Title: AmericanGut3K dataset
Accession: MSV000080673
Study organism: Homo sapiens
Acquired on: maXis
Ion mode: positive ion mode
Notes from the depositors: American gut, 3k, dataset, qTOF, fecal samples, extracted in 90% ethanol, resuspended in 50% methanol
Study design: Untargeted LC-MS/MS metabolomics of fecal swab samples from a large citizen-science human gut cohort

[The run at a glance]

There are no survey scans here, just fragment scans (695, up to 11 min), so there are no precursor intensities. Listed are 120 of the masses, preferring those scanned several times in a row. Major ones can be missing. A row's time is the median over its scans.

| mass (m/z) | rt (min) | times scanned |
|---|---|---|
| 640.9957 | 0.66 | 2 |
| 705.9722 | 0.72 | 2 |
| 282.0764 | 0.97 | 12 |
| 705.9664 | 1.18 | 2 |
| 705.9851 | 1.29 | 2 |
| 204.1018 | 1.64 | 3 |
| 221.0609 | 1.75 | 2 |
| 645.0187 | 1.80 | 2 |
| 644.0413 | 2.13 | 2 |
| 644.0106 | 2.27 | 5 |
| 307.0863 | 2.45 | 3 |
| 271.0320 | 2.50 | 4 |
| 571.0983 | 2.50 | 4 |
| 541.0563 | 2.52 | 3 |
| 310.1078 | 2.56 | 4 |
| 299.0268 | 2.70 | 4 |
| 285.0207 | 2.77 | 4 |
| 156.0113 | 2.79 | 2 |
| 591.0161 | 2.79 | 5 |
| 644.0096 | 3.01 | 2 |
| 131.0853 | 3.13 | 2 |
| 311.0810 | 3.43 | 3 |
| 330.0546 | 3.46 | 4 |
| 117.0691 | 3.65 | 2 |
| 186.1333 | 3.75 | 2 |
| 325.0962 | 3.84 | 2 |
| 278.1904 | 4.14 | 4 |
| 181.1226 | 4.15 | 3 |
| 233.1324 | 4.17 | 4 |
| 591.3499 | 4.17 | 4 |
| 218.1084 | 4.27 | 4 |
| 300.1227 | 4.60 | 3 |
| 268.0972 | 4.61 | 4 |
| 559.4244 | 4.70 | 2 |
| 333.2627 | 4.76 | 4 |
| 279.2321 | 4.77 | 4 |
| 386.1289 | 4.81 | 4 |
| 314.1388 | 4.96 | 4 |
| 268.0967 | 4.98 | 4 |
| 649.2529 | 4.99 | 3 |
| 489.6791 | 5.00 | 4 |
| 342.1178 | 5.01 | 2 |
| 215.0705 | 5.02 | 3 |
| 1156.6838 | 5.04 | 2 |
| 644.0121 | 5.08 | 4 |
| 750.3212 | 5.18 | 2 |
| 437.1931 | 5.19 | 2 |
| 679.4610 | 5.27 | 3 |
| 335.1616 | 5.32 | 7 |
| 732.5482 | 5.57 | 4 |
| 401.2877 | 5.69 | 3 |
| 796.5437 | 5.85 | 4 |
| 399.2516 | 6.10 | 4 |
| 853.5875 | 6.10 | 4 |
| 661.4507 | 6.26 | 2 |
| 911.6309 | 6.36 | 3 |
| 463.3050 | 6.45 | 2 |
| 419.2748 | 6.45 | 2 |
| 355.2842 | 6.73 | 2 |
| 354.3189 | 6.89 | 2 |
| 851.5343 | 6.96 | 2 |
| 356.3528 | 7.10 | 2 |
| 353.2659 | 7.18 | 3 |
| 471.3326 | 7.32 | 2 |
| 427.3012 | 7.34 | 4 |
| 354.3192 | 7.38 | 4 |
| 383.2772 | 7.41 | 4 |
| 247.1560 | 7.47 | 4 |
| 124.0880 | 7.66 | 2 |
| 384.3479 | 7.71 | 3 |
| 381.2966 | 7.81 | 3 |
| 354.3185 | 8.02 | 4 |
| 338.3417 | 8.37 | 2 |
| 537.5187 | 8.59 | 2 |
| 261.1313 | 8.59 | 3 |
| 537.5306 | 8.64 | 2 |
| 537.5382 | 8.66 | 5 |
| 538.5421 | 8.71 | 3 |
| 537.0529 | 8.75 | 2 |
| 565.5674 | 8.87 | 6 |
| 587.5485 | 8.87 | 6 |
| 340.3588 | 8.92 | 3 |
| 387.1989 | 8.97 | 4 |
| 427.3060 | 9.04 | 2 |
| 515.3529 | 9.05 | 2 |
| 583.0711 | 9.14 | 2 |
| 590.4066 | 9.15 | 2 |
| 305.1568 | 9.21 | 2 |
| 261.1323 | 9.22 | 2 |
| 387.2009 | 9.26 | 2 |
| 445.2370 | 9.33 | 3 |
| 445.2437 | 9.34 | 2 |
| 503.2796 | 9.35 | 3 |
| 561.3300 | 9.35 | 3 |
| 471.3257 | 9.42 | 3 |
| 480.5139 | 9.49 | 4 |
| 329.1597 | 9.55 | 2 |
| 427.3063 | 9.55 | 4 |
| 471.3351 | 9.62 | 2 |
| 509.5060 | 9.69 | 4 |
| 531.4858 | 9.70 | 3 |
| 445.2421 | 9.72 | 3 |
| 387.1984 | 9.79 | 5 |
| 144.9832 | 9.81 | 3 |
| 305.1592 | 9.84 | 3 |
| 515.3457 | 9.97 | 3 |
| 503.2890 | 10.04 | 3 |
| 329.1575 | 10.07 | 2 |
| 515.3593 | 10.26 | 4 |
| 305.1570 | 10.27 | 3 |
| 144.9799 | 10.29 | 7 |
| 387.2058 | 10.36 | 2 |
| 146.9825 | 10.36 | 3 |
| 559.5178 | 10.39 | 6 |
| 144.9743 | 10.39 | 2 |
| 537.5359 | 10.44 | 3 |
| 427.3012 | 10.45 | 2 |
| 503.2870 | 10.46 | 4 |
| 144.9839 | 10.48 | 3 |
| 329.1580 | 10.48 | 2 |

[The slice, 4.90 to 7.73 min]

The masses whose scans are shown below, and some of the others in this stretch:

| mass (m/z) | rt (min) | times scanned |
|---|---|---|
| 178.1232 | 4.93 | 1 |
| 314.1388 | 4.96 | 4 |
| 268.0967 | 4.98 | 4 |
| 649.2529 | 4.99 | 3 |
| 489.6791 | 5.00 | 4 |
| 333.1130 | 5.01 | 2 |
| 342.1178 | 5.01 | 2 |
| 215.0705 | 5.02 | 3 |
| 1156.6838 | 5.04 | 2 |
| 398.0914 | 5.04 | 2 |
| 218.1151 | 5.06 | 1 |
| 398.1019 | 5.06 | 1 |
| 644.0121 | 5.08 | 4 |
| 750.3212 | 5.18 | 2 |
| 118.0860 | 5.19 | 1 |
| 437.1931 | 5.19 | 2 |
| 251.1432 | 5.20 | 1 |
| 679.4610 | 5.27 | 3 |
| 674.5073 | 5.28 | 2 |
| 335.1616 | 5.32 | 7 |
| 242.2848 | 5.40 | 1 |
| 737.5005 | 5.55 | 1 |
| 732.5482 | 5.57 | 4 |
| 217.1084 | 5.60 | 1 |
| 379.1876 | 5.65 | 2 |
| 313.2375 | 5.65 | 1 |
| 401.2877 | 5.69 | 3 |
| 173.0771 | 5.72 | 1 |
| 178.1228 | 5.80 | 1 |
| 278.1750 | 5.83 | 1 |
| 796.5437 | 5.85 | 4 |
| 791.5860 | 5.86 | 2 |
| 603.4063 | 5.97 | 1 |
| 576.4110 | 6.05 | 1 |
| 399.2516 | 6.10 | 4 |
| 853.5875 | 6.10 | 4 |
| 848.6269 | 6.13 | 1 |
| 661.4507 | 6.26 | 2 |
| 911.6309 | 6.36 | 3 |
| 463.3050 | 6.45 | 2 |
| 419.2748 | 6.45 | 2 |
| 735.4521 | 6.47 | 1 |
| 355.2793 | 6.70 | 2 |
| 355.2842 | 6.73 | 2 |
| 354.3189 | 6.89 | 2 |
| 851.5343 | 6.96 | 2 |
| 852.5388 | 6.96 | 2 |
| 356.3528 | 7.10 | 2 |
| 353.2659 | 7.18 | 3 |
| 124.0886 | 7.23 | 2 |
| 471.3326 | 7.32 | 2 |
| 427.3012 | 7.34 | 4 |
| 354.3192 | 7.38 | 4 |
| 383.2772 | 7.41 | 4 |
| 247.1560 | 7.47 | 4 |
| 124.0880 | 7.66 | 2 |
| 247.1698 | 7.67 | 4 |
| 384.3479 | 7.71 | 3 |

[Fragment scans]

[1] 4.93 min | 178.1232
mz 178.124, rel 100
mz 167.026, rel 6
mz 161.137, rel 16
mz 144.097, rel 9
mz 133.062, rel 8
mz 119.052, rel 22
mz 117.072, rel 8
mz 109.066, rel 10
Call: Tentative composition C11H16NO+. A better scan would help confirm this.

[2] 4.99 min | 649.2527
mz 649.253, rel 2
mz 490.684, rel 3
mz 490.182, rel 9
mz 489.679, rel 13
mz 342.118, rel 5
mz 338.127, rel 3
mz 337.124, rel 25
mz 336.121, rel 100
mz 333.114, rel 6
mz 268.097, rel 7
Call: Ion formula C36H38N2NaO8+; adduct and structure open. Estimated probability 0.91.
Fragment ions: 649.253 = precursor; 342.118 = C15H20NO8+; 268.097 = C16H14NO3+

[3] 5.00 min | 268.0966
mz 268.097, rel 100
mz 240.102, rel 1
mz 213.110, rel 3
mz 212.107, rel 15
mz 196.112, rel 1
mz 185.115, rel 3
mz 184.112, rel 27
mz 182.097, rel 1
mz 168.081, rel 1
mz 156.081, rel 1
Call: Ion formula C16H14NO3+; adduct and structure open. Estimated probability 0.99. Class: Coumarins and derivatives. May be an in-source fragment.
Fragment ions: 268.097 = precursor; 212.107 = C14H14NO+ (loss of C2O2); 184.112 = C13H14N+ (loss of C3O3); 156.081 = C11H10N+

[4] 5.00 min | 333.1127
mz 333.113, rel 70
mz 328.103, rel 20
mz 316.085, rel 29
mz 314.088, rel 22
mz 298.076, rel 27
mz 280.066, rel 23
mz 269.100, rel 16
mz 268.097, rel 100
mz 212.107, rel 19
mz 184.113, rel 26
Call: Reads as metal adduct ion. Estimated probability 0.62.

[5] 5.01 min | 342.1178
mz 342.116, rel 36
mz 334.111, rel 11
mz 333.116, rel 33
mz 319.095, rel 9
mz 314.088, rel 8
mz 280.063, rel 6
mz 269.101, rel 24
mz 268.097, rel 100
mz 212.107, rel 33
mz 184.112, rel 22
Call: Reads as metal adduct ion. Estimated probability 0.51.

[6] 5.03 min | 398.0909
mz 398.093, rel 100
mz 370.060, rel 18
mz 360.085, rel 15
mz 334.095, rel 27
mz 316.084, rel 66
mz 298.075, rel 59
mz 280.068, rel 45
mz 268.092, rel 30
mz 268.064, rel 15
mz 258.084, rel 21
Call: Mass differences fit C2H4 to 370.060.

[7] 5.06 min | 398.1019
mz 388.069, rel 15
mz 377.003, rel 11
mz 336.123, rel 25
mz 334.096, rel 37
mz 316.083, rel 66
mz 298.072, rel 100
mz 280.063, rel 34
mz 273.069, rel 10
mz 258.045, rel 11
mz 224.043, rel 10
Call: Candidate ion formulas, none certain: C16H20N3O7S+, score 0.59. The first would be C16H19N3O7S as [M+H]+. If C16H20N3O7S+: peaks explained: 316.083 C13H18NO6S+, 280.063 C13H14NO4S+, 273.069 C14H13N2O2S+.

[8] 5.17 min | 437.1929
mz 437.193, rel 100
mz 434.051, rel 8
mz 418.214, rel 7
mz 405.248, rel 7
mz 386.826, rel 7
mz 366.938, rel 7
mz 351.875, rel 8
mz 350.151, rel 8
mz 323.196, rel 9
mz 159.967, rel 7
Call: Tentative composition C24H30NaO6+.

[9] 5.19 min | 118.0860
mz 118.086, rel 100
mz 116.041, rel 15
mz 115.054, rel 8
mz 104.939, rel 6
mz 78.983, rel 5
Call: Ion formula C5H12NO2+; adduct and structure open.

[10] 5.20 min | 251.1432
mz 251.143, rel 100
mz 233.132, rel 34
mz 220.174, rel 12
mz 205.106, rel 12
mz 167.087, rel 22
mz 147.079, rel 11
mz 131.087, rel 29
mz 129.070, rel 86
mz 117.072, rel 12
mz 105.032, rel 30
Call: Likely formula C18H18O ([M+H]+, ion C18H19O+).

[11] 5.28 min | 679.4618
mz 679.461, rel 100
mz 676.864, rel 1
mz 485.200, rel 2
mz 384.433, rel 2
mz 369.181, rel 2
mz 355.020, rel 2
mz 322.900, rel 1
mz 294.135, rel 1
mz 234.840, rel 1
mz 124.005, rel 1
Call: Tentative composition C33H68NaO12+. This ion alone may not settle the call.

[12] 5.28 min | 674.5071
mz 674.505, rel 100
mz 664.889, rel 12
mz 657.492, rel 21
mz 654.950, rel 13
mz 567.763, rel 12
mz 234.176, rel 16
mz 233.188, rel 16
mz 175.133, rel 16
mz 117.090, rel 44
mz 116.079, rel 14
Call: Ion formula C33H72NO12+; adduct and structure open. A better scan would help confirm this.

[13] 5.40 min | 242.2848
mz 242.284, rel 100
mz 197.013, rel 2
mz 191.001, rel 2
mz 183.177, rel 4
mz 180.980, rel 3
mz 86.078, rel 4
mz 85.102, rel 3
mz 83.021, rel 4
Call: Tentative composition C16H36N+.

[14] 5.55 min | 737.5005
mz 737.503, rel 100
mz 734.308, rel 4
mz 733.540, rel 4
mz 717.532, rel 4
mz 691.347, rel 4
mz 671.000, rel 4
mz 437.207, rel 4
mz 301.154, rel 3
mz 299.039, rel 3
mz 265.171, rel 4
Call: Ion formula C36H74NaO13+; adduct and structure open. This ion alone may not settle the call.

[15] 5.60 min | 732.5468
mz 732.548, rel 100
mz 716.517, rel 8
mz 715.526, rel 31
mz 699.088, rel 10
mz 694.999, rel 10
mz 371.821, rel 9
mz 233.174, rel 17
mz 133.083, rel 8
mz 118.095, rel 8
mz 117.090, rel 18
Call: Tentative composition C36H78NO13+. A better scan would help confirm this.

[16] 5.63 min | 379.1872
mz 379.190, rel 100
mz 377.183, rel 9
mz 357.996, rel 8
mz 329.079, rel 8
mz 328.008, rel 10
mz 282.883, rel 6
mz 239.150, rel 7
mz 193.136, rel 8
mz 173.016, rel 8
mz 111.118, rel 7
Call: Tentative composition C22H28NaO4+. A better scan would help confirm this.

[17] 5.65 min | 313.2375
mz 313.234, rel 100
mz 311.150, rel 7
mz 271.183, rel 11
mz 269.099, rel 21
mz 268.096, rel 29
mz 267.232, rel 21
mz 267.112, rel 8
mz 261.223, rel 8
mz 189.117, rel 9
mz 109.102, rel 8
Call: Ion formula C18H33O4+; adduct and structure open. A better scan would help confirm this.

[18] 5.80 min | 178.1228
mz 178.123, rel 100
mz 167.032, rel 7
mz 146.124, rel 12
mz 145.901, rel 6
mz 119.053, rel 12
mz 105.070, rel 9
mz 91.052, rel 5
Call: Ion formula C11H16NO+; adduct and structure open.

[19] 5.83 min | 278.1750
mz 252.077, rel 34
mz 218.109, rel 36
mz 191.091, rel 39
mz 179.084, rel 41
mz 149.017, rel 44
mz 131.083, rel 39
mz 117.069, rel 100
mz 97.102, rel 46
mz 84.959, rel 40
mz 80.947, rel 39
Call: Tentative composition C16H24NO3+.

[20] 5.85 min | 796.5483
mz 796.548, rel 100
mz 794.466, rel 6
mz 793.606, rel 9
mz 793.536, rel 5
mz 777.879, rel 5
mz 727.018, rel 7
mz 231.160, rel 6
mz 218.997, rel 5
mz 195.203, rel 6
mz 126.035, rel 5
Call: Tentative composition C42H80NNaO9P+. This ion alone may not settle the call.

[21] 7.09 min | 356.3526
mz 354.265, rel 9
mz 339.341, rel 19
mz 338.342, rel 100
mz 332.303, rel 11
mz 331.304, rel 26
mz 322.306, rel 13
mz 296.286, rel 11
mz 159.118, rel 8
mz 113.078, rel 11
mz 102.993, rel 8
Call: Ion formula C22H46NO2+; adduct and structure open. Estimated probability 0.98.
Fragment ions: 338.342 = C22H44NO+ (loss of H2O)

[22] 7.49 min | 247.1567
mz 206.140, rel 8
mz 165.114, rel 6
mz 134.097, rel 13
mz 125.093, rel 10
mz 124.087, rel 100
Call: Candidate ion formulas, none certain: C13H19N4O+, score 0.10. By mass alone: 134.097 C9H12N+.

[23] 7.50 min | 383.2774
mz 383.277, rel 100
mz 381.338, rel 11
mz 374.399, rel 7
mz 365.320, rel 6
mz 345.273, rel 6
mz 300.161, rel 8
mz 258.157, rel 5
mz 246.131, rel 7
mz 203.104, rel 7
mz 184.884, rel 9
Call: Tentative composition C22H39O5+. A better scan would help confirm this.

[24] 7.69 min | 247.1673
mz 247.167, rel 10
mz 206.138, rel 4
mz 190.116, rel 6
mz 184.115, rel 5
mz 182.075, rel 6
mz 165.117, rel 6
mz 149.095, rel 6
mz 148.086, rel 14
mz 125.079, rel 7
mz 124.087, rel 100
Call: Tentative composition C12H19N6+. Estimated probability 0.74.
Fragment ions: 247.167 = precursor; 148.086 = C8H10N3+ (loss of C4H9N3); 124.087 = C6H10N3+

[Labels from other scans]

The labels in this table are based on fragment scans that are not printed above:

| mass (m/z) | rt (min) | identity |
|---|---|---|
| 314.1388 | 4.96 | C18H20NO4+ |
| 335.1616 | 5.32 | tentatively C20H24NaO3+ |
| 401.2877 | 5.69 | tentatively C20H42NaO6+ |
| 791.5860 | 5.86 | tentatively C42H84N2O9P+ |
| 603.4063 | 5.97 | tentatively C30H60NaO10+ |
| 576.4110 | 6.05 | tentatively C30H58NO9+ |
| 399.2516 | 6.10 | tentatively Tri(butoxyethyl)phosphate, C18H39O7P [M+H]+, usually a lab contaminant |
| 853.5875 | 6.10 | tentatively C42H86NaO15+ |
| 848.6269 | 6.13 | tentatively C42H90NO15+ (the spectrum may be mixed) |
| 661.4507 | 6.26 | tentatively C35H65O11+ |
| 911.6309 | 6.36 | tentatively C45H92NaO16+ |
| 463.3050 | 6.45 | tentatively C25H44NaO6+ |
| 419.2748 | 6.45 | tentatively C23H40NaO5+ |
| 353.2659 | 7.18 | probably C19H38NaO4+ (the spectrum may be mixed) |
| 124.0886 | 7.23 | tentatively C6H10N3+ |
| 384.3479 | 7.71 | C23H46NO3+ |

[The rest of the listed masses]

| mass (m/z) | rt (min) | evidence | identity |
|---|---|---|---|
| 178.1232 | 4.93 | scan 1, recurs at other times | tentatively C11H16NO+ (perhaps background, or a peak's tail) |
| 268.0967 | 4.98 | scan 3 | C16H14NO3+ |
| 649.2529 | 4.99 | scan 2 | C36H38N2NaO8+ |
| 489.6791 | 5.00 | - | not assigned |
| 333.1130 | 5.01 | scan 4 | probably a metal adduct ion |
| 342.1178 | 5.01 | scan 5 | probably a metal adduct ion |
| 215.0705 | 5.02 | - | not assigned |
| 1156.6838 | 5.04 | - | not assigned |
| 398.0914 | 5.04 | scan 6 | not assigned |
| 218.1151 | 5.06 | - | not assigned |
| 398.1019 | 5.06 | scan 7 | not assigned |
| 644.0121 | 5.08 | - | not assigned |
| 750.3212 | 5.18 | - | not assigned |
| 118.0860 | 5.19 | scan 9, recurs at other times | probably C5H12NO2+ (perhaps background, or a peak's tail) |
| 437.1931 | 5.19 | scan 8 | tentatively C24H30NaO6+ |
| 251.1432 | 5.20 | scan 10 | probably C18H18O [M+H]+ |
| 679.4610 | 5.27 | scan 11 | tentatively C33H68NaO12+ |
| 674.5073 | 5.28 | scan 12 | probably C33H72NO12+ |
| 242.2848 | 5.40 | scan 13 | tentatively C16H36N+ |
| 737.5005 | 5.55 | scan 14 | probably C36H74NaO13+ |
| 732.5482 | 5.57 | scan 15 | tentatively C36H78NO13+ |
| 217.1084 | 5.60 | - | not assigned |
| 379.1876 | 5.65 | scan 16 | tentatively C22H28NaO4+ |
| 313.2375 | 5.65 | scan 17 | probably C18H33O4+ |
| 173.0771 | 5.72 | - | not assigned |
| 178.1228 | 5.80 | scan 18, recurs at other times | probably C11H16NO+ (perhaps background, or a peak's tail) |
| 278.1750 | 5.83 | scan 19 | tentatively C16H24NO3+ |
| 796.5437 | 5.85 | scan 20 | tentatively C42H80NNaO9P+ |
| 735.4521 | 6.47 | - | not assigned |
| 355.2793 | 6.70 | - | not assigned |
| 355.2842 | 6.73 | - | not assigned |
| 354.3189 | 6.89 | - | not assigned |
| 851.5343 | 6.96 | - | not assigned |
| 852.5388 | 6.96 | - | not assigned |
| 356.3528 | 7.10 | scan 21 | C22H46NO2+ |
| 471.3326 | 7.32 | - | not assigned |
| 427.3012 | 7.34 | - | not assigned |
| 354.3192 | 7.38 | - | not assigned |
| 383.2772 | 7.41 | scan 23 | tentatively C22H39O5+ |
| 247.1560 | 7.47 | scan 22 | not assigned |
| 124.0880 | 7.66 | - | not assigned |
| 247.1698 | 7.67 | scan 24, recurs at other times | tentatively C12H19N6+ (perhaps background, or a peak's tail) |